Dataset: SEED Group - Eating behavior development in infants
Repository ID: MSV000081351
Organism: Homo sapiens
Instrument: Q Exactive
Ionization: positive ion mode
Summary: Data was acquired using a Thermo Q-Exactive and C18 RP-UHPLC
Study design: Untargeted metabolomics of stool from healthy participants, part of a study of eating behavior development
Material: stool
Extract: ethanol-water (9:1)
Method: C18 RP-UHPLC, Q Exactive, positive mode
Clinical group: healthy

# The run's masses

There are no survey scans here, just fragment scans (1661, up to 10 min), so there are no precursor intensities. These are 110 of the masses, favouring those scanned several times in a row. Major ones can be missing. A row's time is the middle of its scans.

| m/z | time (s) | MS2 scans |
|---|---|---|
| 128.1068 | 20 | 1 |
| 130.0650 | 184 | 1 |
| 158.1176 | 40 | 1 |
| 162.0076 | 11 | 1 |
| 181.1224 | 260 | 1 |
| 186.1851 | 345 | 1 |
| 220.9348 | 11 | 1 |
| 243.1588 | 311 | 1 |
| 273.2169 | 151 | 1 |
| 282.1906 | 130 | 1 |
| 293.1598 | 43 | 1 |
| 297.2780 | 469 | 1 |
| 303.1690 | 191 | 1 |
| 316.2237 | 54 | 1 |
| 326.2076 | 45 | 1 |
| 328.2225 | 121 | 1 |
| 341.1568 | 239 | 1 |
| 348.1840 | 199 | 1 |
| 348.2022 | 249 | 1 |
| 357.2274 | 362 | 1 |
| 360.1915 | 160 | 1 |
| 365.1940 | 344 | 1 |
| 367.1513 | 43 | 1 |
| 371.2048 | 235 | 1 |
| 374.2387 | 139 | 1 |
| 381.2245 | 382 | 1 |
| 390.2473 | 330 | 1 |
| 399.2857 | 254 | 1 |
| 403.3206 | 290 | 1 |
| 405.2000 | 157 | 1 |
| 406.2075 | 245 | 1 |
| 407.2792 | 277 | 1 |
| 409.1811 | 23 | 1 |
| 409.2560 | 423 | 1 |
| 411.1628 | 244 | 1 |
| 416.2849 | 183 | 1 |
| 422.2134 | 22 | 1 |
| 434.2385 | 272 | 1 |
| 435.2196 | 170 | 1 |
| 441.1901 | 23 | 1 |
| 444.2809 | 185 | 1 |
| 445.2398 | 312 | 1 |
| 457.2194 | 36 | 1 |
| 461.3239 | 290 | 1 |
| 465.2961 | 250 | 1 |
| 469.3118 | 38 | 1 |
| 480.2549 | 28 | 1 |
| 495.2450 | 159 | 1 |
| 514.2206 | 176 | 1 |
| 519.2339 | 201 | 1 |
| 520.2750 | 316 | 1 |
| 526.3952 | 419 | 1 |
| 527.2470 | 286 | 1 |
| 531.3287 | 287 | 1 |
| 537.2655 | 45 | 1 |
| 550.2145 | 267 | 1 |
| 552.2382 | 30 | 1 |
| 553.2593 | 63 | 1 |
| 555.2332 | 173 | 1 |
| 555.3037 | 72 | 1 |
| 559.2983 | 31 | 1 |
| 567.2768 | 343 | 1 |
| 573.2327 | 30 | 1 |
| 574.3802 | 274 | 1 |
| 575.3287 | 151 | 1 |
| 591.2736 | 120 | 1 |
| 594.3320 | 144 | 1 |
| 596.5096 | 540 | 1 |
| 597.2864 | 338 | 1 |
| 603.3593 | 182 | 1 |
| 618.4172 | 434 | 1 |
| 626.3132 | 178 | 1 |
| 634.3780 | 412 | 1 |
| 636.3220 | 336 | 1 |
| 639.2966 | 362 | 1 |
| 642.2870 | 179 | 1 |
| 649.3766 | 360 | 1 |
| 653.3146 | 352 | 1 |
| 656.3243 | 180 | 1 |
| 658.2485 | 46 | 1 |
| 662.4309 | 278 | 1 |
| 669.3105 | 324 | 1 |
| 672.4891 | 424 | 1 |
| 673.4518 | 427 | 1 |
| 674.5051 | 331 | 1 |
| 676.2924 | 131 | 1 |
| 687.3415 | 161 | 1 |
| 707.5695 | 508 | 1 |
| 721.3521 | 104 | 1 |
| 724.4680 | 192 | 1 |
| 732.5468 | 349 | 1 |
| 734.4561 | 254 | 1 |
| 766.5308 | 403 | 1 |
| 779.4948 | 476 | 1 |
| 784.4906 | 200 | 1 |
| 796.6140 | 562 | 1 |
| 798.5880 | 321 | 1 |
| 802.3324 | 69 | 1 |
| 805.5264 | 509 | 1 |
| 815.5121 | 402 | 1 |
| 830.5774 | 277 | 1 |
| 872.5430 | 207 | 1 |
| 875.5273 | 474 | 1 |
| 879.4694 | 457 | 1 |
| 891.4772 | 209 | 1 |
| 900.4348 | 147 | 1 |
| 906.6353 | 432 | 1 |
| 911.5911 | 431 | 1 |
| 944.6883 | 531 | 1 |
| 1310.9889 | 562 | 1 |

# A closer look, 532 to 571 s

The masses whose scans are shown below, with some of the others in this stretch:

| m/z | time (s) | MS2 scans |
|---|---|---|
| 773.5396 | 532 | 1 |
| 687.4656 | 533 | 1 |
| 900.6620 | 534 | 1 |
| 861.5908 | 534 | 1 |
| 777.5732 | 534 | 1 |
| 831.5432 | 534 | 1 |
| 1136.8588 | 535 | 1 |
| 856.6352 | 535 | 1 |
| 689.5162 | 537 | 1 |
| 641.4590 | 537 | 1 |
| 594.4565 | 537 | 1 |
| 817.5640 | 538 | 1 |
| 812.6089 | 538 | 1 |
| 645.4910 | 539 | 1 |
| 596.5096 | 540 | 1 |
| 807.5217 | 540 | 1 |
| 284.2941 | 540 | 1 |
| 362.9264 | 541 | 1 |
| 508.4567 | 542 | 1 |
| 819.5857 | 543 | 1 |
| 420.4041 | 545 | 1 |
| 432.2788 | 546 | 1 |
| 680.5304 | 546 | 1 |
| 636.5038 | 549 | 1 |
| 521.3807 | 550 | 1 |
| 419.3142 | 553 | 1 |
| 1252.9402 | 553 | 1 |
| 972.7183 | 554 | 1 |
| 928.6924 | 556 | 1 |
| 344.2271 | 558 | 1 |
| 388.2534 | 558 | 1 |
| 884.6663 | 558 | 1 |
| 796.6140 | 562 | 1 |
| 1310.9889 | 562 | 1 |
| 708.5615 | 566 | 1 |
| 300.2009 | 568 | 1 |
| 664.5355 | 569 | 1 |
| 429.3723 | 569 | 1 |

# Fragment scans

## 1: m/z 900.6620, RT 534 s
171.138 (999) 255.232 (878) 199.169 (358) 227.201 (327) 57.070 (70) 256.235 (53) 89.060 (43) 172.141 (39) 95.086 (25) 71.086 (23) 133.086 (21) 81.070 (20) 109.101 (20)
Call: Likely formula C46H90O15 ([M+NH4]+, ion C46H94NO15+). Class: Glycerolipids.
Peak formulas, by exact mass:
255.232 C16H31O2+
227.201 C14H27O2+
199.169 C12H23O2+
171.138 C10H19O2+
89.060 C4H9O2+
57.070 C4H9+
Ranked candidates for C46H90O15 [M+NH4]+:
CCCCCCCCCCCC(=O)OCCOCCOCCOCCOCCOCCOCCOCCOCCOCCOCCOCCOC(=O)CCCCCCCCC, p=0.48
CCCCCCCCCCCCCC(=O)OCCOCCOCCOCCOCCOCCOCCOCCOCCOCCOCCOCCOC(=O)CCCCCCC (in silico), p=0.08
not listed, p=0.44

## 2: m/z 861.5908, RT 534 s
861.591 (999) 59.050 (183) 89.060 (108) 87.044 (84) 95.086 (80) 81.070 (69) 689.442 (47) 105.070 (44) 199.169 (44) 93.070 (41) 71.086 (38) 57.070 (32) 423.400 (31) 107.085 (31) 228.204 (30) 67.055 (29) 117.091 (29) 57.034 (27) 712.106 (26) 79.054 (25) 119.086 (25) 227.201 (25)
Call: Best ion formula, uncertain: C44H86NaO14+. A better scan would help confirm this.
Peak formulas, by exact mass:
861.591 precursor
689.442 C34H66NaO12+
423.400 C31H51+
227.201 C14H27O2+
199.169 C12H23O2+
119.086 C9H11+
117.091 C6H13O2+
107.085 C8H11+
105.070 C8H9+
95.086 C7H11+
93.070 C7H9+
89.060 C4H9O2+
87.044 C4H7O2+
81.070 C6H9+
79.054 C6H7+
71.086 C5H11+
67.055 C5H7+
59.050 C3H7O+
57.070 C4H9+
57.034 C3H5O+
Ranked candidates for C44H86O14 [M+Na]+:
CCCCCCCCCCCC(=O)OCCOCCOCCOCCOCCOCCOCCOCCOCCOCCOCCOC(=O)CCCCCCCCC, p=0.24
not listed, p=0.76

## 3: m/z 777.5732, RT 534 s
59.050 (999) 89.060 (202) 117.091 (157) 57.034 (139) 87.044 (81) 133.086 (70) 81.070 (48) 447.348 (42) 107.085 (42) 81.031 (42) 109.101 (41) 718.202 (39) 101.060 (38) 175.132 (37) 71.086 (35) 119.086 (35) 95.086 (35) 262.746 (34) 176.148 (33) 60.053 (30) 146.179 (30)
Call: Best ion formula, uncertain: C40H82NaO12+. This ion alone may not settle the call.
Peak formulas, by exact mass:
117.091 C6H13O2+
109.101 C8H13+
107.085 C8H11+
89.060 C4H9O2+
87.044 C4H7O2+
81.070 C6H9+
81.031 C3H6NaO+
59.050 C3H7O+
57.034 C3H5O+

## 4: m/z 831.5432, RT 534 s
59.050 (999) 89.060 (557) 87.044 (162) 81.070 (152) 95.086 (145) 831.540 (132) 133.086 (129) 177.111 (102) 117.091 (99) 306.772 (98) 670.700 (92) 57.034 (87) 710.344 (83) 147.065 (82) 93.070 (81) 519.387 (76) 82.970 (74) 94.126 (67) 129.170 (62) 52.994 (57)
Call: Low-mass fragments fit 117.091 C6H13O2+, 95.086 C7H11+, 93.070 C7H9+, 89.060 C4H9O2+, 87.044 C4H7O2+, 81.070 C6H9+, 59.050 C3H7O+, 57.034 C3H5O+. Commonly read as 89.060 (polyethylene glycol unit), though other structures fit.

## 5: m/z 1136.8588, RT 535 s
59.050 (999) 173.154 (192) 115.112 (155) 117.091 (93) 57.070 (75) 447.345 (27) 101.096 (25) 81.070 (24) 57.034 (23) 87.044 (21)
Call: Low-mass fragments fit 59.050 C3H7O+, 57.070 C4H9+.

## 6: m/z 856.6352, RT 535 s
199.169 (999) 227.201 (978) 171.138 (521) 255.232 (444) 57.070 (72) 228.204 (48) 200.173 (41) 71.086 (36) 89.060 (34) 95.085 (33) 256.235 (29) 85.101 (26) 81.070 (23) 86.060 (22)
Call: Likely formula C44H86O14 ([M+NH4]+, ion C44H90NO14+).
Peak formulas, by exact mass:
255.232 C16H31O2+
227.201 C14H27O2+
199.169 C12H23O2+
171.138 C10H19O2+
57.070 C4H9+
Ranked candidates for C44H86O14 [M+NH4]+:
CCCCCCCCCCCC(=O)OCCOCCOCCOCCOCCOCCOCCOCCOCCOCCOCCOC(=O)CCCCCCCCC, p=0.25
CCCCCCCCCCCCCC(=O)OCCOCCOCCOCCOCCOCCOCCOCCOCCOCCOCCOC(=O)CCCCCCC (in silico), p=0.16
not listed, p=0.59

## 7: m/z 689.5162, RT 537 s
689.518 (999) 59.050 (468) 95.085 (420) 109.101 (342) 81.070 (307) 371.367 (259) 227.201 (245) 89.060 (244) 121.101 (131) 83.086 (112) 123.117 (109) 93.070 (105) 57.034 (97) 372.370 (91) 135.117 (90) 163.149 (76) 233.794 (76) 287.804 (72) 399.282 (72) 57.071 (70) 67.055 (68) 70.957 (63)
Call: [M+Na]+ of C36H74O10; a weak lead is CCCCCCCCCCCCOCC(C)OCC(C)OCC(C)OCC(C)OCC(C)OCC(C)OCCOCCOCCO or something close to it. Class: Organooxygen compounds. This ion alone may not settle the call.
Peak formulas, by exact mass:
689.518 precursor
371.367 C27H47+
227.201 C14H27O2+
163.149 C12H19+
135.117 C10H15+
123.117 C9H15+
121.101 C9H13+
109.101 C8H13+
95.085 C7H11+
93.070 C7H9+
83.086 C6H11+
81.070 C6H9+
67.055 C5H7+
59.050 C3H7O+
57.071 C4H9+
57.034 C3H5O+

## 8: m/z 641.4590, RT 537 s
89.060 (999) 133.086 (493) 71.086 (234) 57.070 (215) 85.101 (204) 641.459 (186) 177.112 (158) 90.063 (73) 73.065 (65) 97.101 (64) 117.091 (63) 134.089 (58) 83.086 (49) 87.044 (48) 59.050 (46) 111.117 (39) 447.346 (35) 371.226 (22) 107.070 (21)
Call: Likely formula C34H66O9 ([M+Na]+, ion C34H66NaO9+). This ion alone may not settle the call.
Peak formulas, by exact mass:
641.459 precursor
117.091 C6H13O2+
97.101 C7H13+
87.044 C4H7O2+
85.101 C6H13+
83.086 C6H11+
73.065 C4H9O+
71.086 C5H11+
59.050 C3H7O+
57.070 C4H9+

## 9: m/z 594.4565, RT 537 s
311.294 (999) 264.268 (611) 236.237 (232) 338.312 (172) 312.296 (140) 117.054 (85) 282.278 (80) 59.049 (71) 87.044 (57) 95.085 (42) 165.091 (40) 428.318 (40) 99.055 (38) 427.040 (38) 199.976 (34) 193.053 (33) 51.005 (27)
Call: Low-mass fragments fit 117.054 C5H9O3+, 87.044 C4H7O2+, 59.049 C3H7O+.

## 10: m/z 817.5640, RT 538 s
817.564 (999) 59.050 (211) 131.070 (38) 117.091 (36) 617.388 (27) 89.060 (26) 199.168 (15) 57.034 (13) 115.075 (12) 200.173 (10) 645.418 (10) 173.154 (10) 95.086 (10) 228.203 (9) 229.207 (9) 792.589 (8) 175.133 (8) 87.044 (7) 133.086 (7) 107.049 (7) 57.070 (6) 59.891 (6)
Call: [M+Na]+ of C42H82O13; a weak lead is CCCCCCCCCCCC(=O)OCCOCCOCCOCCOCCOCCOCCOCCOCCOCCOC(=O)CCCCCCCCC or something close to it.
Peak formulas, by exact mass:
817.564 precursor
645.418 C32H62NaO11+
617.388 C30H58NaO11+
199.168 C12H23O2+
173.154 C10H21O2+
131.070 C6H11O3+
117.091 C6H13O2+
115.075 C6H11O2+
95.086 C7H11+
89.060 C4H9O2+
59.050 C3H7O+
57.034 C3H5O+

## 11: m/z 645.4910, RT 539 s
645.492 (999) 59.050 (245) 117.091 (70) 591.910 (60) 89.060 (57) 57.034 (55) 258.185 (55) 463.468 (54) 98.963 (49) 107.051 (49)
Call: Likely formula C34H70O9 ([M+Na]+, ion C34H70NaO9+). Class: Organooxygen compounds. This ion alone may not settle the call.
Peak formulas, by exact mass:
645.492 precursor
117.091 C6H13O2+
59.050 C3H7O+
57.034 C3H5O+

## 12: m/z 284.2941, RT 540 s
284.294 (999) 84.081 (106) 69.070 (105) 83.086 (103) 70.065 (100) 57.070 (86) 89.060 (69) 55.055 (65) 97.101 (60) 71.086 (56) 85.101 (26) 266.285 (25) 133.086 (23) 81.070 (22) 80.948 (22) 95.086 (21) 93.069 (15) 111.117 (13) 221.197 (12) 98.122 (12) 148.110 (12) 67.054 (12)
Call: Likely formula C18H37NO ([M+H]+, ion C18H38NO+).
Peak formulas, by exact mass:
284.294 precursor
266.285 C18H36N+ (H2O lost)
111.117 C8H15+
97.101 C7H13+
95.086 C7H11+
93.069 C7H9+
85.101 C6H13+
84.081 C5H10N+
83.086 C6H11+
81.070 C6H9+
71.086 C5H11+
70.065 C4H8N+
69.070 C5H9+
67.054 C5H7+
57.070 C4H9+
55.055 C4H7+
Ranked candidates for C18H37NO [M+H]+:
N-octadecylidenehydroxylamine, CCCCCCCCCCCCCCCCCC=NO, p=0.18
not listed, p=0.82

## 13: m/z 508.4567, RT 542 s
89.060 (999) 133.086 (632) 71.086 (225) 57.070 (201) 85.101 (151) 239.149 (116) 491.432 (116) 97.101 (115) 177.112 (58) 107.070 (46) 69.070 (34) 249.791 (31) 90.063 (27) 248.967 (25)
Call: Likely formula C28H58O6 ([M+NH4]+, ion C28H62NO6+). Class: Organooxygen compounds.
Peak formulas, by exact mass:
491.432 C28H59O6+ (NH3 lost)
239.149 C10H23O6+
107.070 C4H11O3+
97.101 C7H13+
85.101 C6H13+
71.086 C5H11+
57.070 C4H9+
Ranked candidates for C28H58O6 [M+NH4]+:
2-[2-[2-[2-(2-octadecoxyethoxy)ethoxy]ethoxy]ethoxy]ethanol, CCCCCCCCCCCCCCCCCCOCCOCCOCCOCCOCCO, p=0.49
not listed, p=0.51

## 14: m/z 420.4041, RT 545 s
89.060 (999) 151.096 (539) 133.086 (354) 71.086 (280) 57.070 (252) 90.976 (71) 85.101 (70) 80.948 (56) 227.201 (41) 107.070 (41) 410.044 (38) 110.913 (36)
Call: Likely formula C24H50O4 ([M+NH4]+, ion C24H54NO4+). Class: Organooxygen compounds.
Peak formulas, by exact mass:
227.201 C14H27O2+
151.096 C6H15O4+
107.070 C4H11O3+
85.101 C6H13+
71.086 C5H11+
57.070 C4H9+
Ranked candidates for C24H50O4 [M+NH4]+:
2-[2-(2-octadecoxyethoxy)ethoxy]ethanol, CCCCCCCCCCCCCCCCCCOCCOCCOCCO, p=0.46
CC(C)CCCCCCCCCCCCCCCOCCOCCOCCO (in silico), p=0.06
not listed, p=0.48

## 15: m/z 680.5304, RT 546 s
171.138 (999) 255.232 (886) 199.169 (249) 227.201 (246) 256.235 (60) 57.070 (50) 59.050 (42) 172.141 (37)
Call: Likely formula C36H70O10 ([M+NH4]+, ion C36H74NO10+).
Peak formulas, by exact mass:
255.232 C16H31O2+
227.201 C14H27O2+
199.169 C12H23O2+
171.138 C10H19O2+
59.050 C3H7O+
57.070 C4H9+
Ranked candidates for C36H70O10 [M+NH4]+:
CCCCCCCCCCCCCC(=O)OCCOCCOCCOCCOCCOCCOCCOC(=O)CCCCCCC (in silico), p=0.20
not listed, p=0.80

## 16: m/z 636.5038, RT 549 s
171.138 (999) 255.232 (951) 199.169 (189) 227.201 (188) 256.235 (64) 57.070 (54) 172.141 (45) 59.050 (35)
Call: Likely formula C34H66O9 ([M+NH4]+, ion C34H70NO9+).
Peak formulas, by exact mass:
255.232 C16H31O2+
227.201 C14H27O2+
199.169 C12H23O2+
171.138 C10H19O2+
57.070 C4H9+
Ranked candidates for C34H66O9 [M+NH4]+:
CCCCCCCCCCCCCC(=O)OCCOCCOCCOCCOCCOCCOC(=O)CCCCCCC (in silico), p=0.20
CCCCCCCCCCCC(=O)OCCOCCOCCOCCOCCOCCOC(=O)CCCCCCCCC, p=0.03
not listed, p=0.77

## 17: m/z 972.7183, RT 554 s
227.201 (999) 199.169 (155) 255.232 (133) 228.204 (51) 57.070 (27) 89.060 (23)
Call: Likely formula C50H98O16 ([M+NH4]+, ion C50H102NO16+). Class: Glycerolipids.
Peak formulas, by exact mass:
255.232 C16H31O2+
227.201 C14H27O2+
199.169 C12H23O2+

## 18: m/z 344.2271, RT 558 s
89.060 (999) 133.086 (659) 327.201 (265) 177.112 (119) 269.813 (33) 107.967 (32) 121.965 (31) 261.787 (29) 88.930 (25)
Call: heptaethylene glycol, OCCOCCOCCOCCOCCOCCOCCO; C14H30O8, [M+NH4]+. No standard was run.
Peak formulas, by exact mass:
327.201 C14H31O8+ (NH3 lost)
177.112 C8H17O4+
89.060 C4H9O2+
Ranked candidates for C14H30O8 [M+NH4]+:
heptaethylene glycol, OCCOCCOCCOCCOCCOCCOCCO, p=0.95
not listed, p=0.05

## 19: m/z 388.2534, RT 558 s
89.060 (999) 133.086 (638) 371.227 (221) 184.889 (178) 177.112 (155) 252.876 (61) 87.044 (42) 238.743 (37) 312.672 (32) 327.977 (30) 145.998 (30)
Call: Octaethylene glycol, OCCOCCOCCOCCOCCOCCOCCOCCO; C16H34O9, [M+NH4]+. No standard was run. Class: Organooxygen compounds.
Peak formulas, by exact mass:
371.227 C16H35O9+ (NH3 lost)
177.112 C8H17O4+
89.060 C4H9O2+
87.044 C4H7O2+
Ranked candidates for C16H34O9 [M+NH4]+:
Octaethylene glycol, OCCOCCOCCOCCOCCOCCOCCOCCO, p=0.91
not listed, p=0.09

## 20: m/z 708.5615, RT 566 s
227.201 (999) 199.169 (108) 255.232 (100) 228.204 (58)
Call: Likely formula C38H74O10 ([M+NH4]+, ion C38H78NO10+). Class: Glycerolipids.
Peak formulas, by exact mass:
255.232 C16H31O2+
227.201 C14H27O2+
199.169 C12H23O2+
Ranked candidates for C38H74O10 [M+NH4]+:
CCCCCCCCCCCC(=O)OCCOCCOCCOCCOCCOCCOCCOC(=O)CCCCCCCCCCC, p=0.48
not listed, p=0.52

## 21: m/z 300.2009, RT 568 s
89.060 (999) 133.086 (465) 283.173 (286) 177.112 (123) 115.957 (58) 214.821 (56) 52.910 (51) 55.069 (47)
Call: Hexaethylene glycol, OCCOCCOCCOCCOCCOCCO; C12H26O7, [M+NH4]+. No standard was run. Class: Organooxygen compounds.
Peak formulas, by exact mass:
89.060 C4H9O2+
Ranked candidates for C12H26O7 [M+NH4]+:
Hexaethylene glycol, OCCOCCOCCOCCOCCOCCO, p=0.93
not listed, p=0.07

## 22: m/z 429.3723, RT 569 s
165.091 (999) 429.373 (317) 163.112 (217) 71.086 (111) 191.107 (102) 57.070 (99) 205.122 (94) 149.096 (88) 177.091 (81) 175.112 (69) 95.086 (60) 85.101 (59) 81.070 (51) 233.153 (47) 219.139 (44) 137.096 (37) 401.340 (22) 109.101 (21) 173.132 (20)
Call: Ion formula C29H49O2+; adduct and structure open.
Peak formulas, by exact mass:
429.373 precursor
233.153 C15H21O2+
219.139 C14H19O2+
205.122 C13H17O2+
191.107 C12H15O2+
177.091 C11H13O2+
175.112 C12H15O+
165.091 C10H13O2+
163.112 C11H15O+
149.096 C10H13O+
95.086 C7H11+
85.101 C6H13+
81.070 C6H9+
71.086 C5H11+
57.070 C4H9+
Ranked candidates:
Cc1c(C)c2c(c(C)c1O)C=CC(C)(CCCC(C)CCCC(C)CCCC(C)C)O2 as [M+H]+, p=0.12
Tocopherylquinone, CC1=C(C)C(=O)C(CCC(C)(O)CCCC(C)CCCC(C)CCCC(C)C)=C(C)C1=O as [M+H-H2O]+, p=0.09
Cc1c(C)c2c(c(C)c1O)CCC(C)(CCCC(C)CCCC(C)CCCC(C)(C)O)O2 as [M+H-H2O]+, p=0.04
13-hydroxy-alpha-tocopherol, Cc1c(C)c2c(c(C)c1O)CCC(C)(CCCC(C)CCCC(C)CCCC(C)CO)O2 as [M+H-H2O]+, p=0.03
not listed, p=0.72

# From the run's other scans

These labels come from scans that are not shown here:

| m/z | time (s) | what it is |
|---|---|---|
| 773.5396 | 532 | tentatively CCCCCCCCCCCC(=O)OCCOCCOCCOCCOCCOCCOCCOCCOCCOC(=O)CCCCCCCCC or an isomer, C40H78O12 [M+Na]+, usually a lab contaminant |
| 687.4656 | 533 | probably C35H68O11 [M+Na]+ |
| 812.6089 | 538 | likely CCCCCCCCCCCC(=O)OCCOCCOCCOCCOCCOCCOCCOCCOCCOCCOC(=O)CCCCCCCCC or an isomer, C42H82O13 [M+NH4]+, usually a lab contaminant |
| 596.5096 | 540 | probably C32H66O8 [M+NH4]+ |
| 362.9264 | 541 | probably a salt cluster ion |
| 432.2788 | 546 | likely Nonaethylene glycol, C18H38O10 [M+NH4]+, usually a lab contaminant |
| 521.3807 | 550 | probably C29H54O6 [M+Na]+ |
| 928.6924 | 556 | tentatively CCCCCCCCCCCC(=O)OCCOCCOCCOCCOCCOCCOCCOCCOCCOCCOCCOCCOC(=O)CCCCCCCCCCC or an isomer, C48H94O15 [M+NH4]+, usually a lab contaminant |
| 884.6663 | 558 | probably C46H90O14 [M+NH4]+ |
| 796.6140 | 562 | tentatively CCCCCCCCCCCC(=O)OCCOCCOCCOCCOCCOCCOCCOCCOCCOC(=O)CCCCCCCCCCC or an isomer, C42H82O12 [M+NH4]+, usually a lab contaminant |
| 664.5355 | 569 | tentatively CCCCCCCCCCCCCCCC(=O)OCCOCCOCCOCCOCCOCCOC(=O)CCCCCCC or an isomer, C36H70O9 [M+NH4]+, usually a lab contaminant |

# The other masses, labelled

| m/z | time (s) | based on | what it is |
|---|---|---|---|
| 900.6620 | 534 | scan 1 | probably C46H90O15 [M+NH4]+ |
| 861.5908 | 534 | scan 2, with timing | probably [M+Na]+ of the molecule that gives 856.6352 (C44H86O14) |
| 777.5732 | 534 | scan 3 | tentatively C40H82NaO12+ |
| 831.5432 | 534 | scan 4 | unknown |
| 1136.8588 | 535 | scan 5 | unknown |
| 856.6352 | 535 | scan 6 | probably C44H86O14 [M+NH4]+ |
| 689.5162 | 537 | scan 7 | tentatively CCCCCCCCCCCCOCC(C)OCC(C)OCC(C)OCC(C)OCC(C)OCC(C)OCCOCCOCCO or an isomer, C36H74O10 [M+Na]+, usually a lab contaminant |
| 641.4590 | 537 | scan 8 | probably C34H66O9 [M+Na]+ |
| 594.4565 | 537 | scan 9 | unknown |
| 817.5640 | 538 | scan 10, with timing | probably [M+Na]+ of the molecule that gives 812.6089 (C42H82O13), usually a lab contaminant |
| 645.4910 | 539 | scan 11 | probably C34H70O9 [M+Na]+ |
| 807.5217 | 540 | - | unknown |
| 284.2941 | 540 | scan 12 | probably C18H37NO [M+H]+ |
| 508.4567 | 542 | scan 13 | probably C28H58O6 [M+NH4]+ |
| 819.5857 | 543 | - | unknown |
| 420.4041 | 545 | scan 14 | probably C24H50O4 [M+NH4]+ |
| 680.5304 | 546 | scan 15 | probably C36H70O10 [M+NH4]+ |
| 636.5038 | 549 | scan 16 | probably C34H66O9 [M+NH4]+ |
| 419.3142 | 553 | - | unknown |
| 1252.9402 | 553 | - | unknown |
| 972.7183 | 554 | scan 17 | probably C50H98O16 [M+NH4]+ |
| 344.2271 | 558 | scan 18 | heptaethylene glycol, C14H30O8 [M+NH4]+, usually a lab contaminant |
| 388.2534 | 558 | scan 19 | Octaethylene glycol, C16H34O9 [M+NH4]+, usually a lab contaminant |
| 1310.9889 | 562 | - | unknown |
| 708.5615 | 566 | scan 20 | probably C38H74O10 [M+NH4]+ |
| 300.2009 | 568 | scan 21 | Hexaethylene glycol, C12H26O7 [M+NH4]+, usually a lab contaminant |
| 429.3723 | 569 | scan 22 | C29H49O2+ |

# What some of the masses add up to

- At 535 s, 2 masses probably come from one molecule, C44H86O14: 856.6352 [M+NH4]+ and 861.5908 [M+Na]+.
- At 538 s, 2 masses probably come from one molecule, likely CCCCCCCCCCCC(=O)OCCOCCOCCOCCOCCOCCOCCOCCOCCOCCOC(=O)CCCCCCCCC or an isomer (C42H82O13), usually a lab contaminant: 812.6089 [M+NH4]+ and 817.5640 [M+Na]+.